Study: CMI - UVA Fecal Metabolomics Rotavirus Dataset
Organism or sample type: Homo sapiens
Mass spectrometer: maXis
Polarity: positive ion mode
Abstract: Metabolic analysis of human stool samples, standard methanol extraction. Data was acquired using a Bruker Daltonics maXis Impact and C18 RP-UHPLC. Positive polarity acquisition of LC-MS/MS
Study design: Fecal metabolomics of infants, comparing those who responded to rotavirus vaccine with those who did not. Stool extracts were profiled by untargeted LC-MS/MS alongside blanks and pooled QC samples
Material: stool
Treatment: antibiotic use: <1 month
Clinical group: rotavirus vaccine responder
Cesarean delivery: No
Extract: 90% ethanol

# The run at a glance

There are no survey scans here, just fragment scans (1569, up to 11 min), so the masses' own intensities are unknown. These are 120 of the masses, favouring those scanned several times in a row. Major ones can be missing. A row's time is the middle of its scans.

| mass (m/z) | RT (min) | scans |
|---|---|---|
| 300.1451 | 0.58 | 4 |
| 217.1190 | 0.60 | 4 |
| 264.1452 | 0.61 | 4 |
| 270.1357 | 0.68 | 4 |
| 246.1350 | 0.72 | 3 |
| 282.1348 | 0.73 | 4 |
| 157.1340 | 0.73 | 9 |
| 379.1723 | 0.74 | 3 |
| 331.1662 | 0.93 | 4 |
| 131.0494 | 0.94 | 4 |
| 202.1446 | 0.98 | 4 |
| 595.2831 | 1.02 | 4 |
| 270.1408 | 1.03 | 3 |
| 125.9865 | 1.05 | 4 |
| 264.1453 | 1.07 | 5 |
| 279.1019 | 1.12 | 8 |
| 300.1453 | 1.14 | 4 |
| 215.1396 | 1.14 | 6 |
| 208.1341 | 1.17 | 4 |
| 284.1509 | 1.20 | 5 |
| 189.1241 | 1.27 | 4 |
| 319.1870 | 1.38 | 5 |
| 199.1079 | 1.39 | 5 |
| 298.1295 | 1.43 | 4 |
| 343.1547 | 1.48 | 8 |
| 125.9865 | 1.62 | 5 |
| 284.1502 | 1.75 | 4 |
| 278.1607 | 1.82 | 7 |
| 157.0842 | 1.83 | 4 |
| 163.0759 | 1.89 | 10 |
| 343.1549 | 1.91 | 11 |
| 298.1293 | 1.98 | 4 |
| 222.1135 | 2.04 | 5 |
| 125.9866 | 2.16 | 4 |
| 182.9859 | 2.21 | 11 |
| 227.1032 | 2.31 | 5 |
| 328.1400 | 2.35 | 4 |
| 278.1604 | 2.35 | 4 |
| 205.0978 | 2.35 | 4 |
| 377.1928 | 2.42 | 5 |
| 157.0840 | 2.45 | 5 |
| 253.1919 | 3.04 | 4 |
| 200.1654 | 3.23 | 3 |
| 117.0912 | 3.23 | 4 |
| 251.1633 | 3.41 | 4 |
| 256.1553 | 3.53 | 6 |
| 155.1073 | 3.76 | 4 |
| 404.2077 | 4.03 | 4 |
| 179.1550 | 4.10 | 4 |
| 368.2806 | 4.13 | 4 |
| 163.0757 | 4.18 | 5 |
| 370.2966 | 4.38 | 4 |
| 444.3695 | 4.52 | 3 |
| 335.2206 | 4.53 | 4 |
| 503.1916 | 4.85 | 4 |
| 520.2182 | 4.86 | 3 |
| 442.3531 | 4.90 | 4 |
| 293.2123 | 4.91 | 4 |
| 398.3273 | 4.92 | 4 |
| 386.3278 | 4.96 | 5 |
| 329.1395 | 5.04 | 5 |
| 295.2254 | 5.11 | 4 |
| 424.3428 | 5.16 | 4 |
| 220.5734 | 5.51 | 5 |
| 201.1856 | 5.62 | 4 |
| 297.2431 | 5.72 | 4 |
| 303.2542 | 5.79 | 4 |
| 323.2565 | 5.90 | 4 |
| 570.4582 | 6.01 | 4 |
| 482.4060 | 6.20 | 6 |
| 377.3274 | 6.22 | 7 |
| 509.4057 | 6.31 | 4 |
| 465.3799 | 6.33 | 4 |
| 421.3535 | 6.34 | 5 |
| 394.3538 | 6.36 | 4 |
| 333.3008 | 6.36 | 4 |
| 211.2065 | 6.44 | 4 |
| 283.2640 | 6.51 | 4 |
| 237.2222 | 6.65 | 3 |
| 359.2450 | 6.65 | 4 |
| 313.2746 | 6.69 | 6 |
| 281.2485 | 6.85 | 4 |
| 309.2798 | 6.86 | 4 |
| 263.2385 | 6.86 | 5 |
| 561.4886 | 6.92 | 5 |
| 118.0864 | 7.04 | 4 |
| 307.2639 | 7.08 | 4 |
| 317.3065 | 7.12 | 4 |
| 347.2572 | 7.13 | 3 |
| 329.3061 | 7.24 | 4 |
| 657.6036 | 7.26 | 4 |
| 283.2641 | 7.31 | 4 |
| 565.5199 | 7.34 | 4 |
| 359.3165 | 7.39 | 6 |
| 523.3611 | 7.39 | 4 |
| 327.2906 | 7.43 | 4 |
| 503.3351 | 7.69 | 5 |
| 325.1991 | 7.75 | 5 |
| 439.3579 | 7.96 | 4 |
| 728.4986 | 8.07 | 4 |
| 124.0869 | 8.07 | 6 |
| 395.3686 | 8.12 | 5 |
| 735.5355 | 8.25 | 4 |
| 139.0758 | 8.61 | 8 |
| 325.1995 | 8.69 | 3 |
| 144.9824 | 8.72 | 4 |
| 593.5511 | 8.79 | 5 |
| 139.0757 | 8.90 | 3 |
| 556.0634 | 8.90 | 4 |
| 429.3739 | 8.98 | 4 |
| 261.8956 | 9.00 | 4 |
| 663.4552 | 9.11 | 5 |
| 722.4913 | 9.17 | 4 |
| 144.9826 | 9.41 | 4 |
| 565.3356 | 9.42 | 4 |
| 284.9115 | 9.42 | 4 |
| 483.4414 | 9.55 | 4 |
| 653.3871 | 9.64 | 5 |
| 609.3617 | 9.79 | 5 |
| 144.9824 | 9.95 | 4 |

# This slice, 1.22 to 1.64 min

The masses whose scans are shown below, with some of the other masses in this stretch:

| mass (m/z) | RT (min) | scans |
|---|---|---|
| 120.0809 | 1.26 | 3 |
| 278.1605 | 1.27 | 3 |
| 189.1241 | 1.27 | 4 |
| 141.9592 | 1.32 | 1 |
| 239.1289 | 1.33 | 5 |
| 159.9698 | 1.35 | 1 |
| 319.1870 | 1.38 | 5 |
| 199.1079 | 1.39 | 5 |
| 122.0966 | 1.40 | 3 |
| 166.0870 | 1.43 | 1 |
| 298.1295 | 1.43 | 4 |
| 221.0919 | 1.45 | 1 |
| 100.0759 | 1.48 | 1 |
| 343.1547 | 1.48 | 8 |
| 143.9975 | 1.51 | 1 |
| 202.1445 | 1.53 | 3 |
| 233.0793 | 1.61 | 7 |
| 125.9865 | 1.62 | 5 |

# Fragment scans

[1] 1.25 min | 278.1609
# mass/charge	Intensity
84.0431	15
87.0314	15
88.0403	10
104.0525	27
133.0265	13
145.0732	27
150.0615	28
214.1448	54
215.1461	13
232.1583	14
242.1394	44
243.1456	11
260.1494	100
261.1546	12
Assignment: C12H24NO6+; most likely C12H23NO6 as [M+H]+. No structure assigned. Confidence 0.75. Likely class: Carboxylic acids and derivatives.
Fragment ions:
  88.0403: C3H6NO2+ (C9H18O4 lost)
  214.1448: C11H20NO3+ (CH2O2 + H2O lost)
  242.1394: C12H20NO4+ (2 H2O lost)
  260.1494: C12H22NO5+ (H2O lost)

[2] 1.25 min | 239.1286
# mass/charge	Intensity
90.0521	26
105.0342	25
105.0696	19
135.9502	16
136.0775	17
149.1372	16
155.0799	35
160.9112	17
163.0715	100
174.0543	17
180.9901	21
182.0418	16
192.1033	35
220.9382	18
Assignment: The ion is C13H19O4+. This scan alone may not settle the call. Much of the strong signal is not assigned to this ion.

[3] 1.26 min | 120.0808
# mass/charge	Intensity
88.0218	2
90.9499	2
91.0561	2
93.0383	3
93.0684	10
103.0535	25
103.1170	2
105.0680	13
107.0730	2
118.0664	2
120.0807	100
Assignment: Tentative composition C8H10N+. This scan alone may not settle the call.

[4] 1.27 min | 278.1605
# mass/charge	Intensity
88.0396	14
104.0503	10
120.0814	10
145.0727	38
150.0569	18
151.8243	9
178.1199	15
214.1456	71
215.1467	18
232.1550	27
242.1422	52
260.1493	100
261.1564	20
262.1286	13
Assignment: Tentative composition C12H24NO6+. Confidence 0.79.
Fragment ions:
  88.0396: C3H6NO2+ (C9H18O4 lost)
  104.0503: C7H6N+
  120.0814: C8H10N+
  232.1550: C11H22NO4+ (CH2O2 lost)
  260.1493: C12H22NO5+ (H2O lost)
  262.1286: C11H20NO6+ (CH4 lost)

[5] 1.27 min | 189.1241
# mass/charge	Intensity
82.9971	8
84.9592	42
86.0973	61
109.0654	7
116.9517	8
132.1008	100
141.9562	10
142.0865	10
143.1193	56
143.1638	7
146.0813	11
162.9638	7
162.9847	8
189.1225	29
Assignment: Tentatively Gly-Leu, CC(C)CC(NC(=O)CN)C(=O)O or a related isomer (C8H16N2O3, [M+H]+).

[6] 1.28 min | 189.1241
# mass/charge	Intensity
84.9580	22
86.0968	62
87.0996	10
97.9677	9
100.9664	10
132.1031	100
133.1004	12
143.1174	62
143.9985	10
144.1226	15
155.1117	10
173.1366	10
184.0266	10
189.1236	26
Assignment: The ion is C8H17N2O3+.

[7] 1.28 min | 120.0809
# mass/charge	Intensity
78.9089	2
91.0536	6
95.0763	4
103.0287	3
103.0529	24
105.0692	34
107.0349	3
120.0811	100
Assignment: Tentative composition C8H10N+. May be an in-source fragment.

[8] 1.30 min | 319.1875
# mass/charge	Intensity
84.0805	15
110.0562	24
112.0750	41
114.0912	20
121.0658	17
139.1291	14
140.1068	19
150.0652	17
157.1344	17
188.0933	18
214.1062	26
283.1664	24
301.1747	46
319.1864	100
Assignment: Tentative composition C14H27N2O6+. Another ion of the same compound would help confirm this.

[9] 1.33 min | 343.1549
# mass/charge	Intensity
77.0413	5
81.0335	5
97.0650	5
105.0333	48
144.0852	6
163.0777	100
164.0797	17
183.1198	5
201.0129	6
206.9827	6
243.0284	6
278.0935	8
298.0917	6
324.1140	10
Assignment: The ion is C20H23O5+. Much of the strong signal is not assigned to this ion.

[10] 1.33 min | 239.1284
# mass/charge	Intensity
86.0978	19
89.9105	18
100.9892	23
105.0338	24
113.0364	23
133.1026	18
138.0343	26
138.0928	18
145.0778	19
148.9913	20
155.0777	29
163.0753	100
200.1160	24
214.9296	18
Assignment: Unassigned.

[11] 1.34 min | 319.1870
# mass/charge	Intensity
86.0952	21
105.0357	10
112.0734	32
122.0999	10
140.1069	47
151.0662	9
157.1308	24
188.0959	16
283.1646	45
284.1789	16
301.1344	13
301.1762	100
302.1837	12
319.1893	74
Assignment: Ranked ion formulas (unconfirmed): C14H27N2O6+, score 0.86. If right, neutral C14H26N2O6, [M+H]+. Under C14H27N2O6+: assigned product ions: 301.1762 C14H25N2O5+, 283.1646 C14H23N2O4+, 140.1069 C8H14NO+. Neutral losses: H2O to 301.1762, 2 H2O to 283.1646.

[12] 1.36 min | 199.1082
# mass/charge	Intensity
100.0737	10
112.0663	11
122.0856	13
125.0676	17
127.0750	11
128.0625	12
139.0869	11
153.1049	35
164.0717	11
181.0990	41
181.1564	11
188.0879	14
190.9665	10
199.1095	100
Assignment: Neutral losses: H2O + NH3 to 164.0717, C2H4O2 to 139.0869. Low-mass fragments fit 139.0869 C7H11N2O+.

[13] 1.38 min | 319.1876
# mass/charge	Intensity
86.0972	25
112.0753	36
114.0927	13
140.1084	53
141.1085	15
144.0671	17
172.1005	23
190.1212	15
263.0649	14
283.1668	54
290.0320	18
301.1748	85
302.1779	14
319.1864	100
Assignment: Neutral losses: 2 H2O to 283.1668.

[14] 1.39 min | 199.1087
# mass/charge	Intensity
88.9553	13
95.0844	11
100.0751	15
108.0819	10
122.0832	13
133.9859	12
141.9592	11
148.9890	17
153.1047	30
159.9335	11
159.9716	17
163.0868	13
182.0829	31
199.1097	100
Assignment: Neutral losses: NH3 to 182.0829, 2 H2O to 163.0868.

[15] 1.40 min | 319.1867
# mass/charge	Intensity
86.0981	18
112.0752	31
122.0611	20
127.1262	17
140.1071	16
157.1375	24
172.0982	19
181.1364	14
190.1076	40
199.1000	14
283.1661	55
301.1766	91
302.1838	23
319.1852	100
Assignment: Ranked ion formulas (unconfirmed): C14H27N2O6+, score 0.91. If right, neutral C14H26N2O6, [M+H]+. Under C14H27N2O6+: assigned ions: 301.1766 C14H25N2O5+, 283.1661 C14H23N2O4+, 190.1076 C8H16NO4+, 140.1071 C8H14NO+, 122.0611 C7H8NO+, 112.0752 C6H10NO+. Neutral losses: H2O to 301.1766, 2 H2O to 283.1661.

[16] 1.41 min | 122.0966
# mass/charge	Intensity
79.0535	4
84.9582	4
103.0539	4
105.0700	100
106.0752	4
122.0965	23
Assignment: The ion is C8H12N+. This scan alone may not settle the call. Confidence 0.98.
Fragment ions:
  105.0700: C8H9+ (NH3 lost)
  122.0965: C8H12N+ precursor

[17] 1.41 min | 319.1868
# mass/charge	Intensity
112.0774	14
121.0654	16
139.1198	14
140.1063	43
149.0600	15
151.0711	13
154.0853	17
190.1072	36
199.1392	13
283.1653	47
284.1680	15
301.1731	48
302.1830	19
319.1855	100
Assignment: Neutral losses: 2 H2O to 283.1653. Low-mass fragments fit 121.0654 C8H9O+.

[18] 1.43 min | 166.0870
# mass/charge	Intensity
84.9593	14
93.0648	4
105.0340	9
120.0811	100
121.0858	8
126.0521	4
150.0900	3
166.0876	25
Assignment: C9H12NO2+; most likely C9H11NO2 as [M+H]+. No structure assigned. Confidence 1.00.
Fragment ions:
  105.0340: C7H5O+ (C2H7NO lost)
  120.0811: C8H10N+ (CH2O2 lost)
  166.0876: C9H12NO2+ precursor

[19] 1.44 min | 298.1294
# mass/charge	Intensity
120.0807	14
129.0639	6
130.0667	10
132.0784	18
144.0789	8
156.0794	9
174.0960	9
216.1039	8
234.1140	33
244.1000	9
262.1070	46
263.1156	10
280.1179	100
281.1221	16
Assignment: C14H20NO6+; most likely C14H19NO6 as [M+H]+. No structure assigned. This scan alone may not settle the call. Confidence 0.92.
Fragment ions:
  120.0807: C8H10N+ (C6H10O6 lost)
  262.1070: C14H16NO4+ (2 H2O lost)
  263.1156: C14H17NO4+•
  280.1179: C14H18NO5+ (H2O lost)
Structure candidates for C14H19NO6 [M+H]+, most likely first:
  0.20 O=C(O)C(Cc1ccccc1)NCC1(O)OCC(O)C1O
  0.09 O=C(O)C(Cc1ccccc1)NCC(=O)C(O)C(O)CO
  0.71 something else

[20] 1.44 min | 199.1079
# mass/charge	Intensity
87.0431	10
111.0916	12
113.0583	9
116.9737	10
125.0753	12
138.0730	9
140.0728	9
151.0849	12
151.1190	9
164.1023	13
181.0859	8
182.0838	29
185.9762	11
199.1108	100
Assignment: Low-mass fragments fit 111.0916 C6H11N2+.

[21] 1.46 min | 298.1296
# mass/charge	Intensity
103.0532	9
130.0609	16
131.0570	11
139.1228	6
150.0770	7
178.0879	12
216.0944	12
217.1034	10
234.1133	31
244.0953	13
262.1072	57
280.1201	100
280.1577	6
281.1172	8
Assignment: Tentative composition C14H20NO6+.

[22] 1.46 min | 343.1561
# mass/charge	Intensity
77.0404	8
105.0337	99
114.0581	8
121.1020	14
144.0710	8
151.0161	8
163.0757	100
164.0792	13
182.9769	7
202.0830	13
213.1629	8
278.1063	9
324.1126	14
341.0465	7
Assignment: Likely Di(propylene glycol) dibenzoate, CC(COCC(C)OC(=O)c1ccccc1)OC(=O)c1ccccc1 or a close isomer (C20H22O5, [M+H]+). Confidence 0.74. Likely class: Benzene and substituted derivatives.
Fragment ions:
  105.0337: C7H5O+
  121.1020: C9H13+
  163.0757: C10H11O2+ (C10H12O3 lost)
Structure candidates for C20H22O5 [M+H]+, most likely first:
  0.45 Di(propylene glycol) dibenzoate, CC(COCC(C)OC(=O)c1ccccc1)OC(=O)c1ccccc1
  0.09 2-(2-benzoyloxypropoxy)propyl benzoate, CC(COC(=O)c1ccccc1)OCC(C)OC(=O)c1ccccc1
  0.08 3-(2-benzoyloxypropoxy)propyl benzoate, CC(COCCCOC(=O)c1ccccc1)OC(=O)c1ccccc1
  0.06 3-(3-benzoyloxypropoxy)propyl benzoate, O=C(OCCCOCCCOC(=O)c1ccccc1)c1ccccc1
  0.32 something else

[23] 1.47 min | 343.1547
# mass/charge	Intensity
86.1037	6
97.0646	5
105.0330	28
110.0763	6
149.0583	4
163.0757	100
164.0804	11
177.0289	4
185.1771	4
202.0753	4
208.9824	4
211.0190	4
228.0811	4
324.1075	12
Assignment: Likely Di(propylene glycol) dibenzoate, CC(COCC(C)OC(=O)c1ccccc1)OC(=O)c1ccccc1 or a close isomer (C20H22O5, [M+H]+). Confidence 0.74.
Fragment ions:
  97.0646: C6H9O+
  105.0330: C7H5O+
  163.0757: C10H11O2+ (C10H12O3 lost)
Structure candidates for C20H22O5 [M+H]+, most likely first:
  0.47 Di(propylene glycol) dibenzoate, CC(COCC(C)OC(=O)c1ccccc1)OC(=O)c1ccccc1
  0.07 2-(2-benzoyloxypropoxy)propyl benzoate, CC(COC(=O)c1ccccc1)OCC(C)OC(=O)c1ccccc1
  0.05 3-(3-benzoyloxypropoxy)propyl benzoate, O=C(OCCCOCCCOC(=O)c1ccccc1)c1ccccc1
  0.41 something else

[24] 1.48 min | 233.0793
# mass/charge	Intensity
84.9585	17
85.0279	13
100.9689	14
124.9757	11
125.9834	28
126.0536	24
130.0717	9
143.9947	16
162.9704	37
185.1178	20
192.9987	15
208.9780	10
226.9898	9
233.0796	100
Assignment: Low-mass fragments fit 85.0279 C4H5O2+.

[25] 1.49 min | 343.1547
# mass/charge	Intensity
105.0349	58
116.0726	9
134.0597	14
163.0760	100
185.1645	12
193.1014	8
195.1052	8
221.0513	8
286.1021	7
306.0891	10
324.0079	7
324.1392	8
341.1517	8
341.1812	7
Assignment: Likely Di(propylene glycol) dibenzoate, CC(COCC(C)OC(=O)c1ccccc1)OC(=O)c1ccccc1 or a close isomer (C20H22O5, [M+H]+). Confidence 0.74.
Fragment ions:
  163.0760: C10H11O2+ (C10H12O3 lost)
  193.1014: C15H13+ (C5H10O5 lost)
Structure candidates for C20H22O5 [M+H]+, most likely first:
  0.44 Di(propylene glycol) dibenzoate, CC(COCC(C)OC(=O)c1ccccc1)OC(=O)c1ccccc1
  0.25 2-(2-benzoyloxypropoxy)propyl benzoate, CC(COC(=O)c1ccccc1)OCC(C)OC(=O)c1ccccc1
  0.12 3-(3-benzoyloxypropoxy)propyl benzoate, O=C(OCCCOCCCOC(=O)c1ccccc1)c1ccccc1
  0.19 something else

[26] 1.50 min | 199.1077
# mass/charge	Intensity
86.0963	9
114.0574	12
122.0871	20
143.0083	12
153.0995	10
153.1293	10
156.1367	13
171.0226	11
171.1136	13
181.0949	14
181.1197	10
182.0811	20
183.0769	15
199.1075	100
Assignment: Tentative composition C9H15N2O3+. This scan alone may not settle the call.

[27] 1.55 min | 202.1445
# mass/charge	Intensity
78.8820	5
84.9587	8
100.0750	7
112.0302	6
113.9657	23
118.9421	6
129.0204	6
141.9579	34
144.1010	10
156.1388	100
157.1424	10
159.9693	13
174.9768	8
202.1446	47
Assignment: The ion is C10H20NO3+. Confidence 0.98. Likely class: Carboxylic acids and derivatives.
Fragment ions:
  100.0750: C5H10NO+ (C5H10O2 lost)
  156.1388: C9H18NO+ (CH2O2 lost)
  202.1446: C10H20NO3+ precursor

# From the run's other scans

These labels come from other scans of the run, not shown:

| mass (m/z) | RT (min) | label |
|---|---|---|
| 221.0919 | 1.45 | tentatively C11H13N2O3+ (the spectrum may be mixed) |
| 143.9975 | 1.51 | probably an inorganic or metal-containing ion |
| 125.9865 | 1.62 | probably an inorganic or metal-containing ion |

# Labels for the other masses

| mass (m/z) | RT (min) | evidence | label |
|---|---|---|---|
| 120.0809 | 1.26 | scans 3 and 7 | tentatively C8H10N+ |
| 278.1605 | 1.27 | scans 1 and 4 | probably C12H23NO6 [M+H]+ |
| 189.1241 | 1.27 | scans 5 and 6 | tentatively Gly-Leu or an isomer, C8H16N2O3 [M+H]+ |
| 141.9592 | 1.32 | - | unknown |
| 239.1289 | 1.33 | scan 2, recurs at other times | probably C13H19O4+ (the spectrum may be mixed) (perhaps background, or a peak's tail) |
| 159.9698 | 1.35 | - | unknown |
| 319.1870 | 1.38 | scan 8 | tentatively C14H27N2O6+ |
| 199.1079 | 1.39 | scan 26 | tentatively C9H15N2O3+ |
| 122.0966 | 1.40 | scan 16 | probably C8H12N+ |
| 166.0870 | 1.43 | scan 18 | probably C9H11NO2 [M+H]+ |
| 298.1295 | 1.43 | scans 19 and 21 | probably C14H19NO6 [M+H]+ |
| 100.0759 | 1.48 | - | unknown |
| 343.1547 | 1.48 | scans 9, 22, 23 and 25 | likely Di(propylene glycol) dibenzoate or an isomer, C20H22O5 [M+H]+, usually a lab contaminant |
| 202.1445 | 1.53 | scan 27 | C10H20NO3+ |
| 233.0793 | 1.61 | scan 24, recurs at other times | unknown (perhaps background, or a peak's tail) |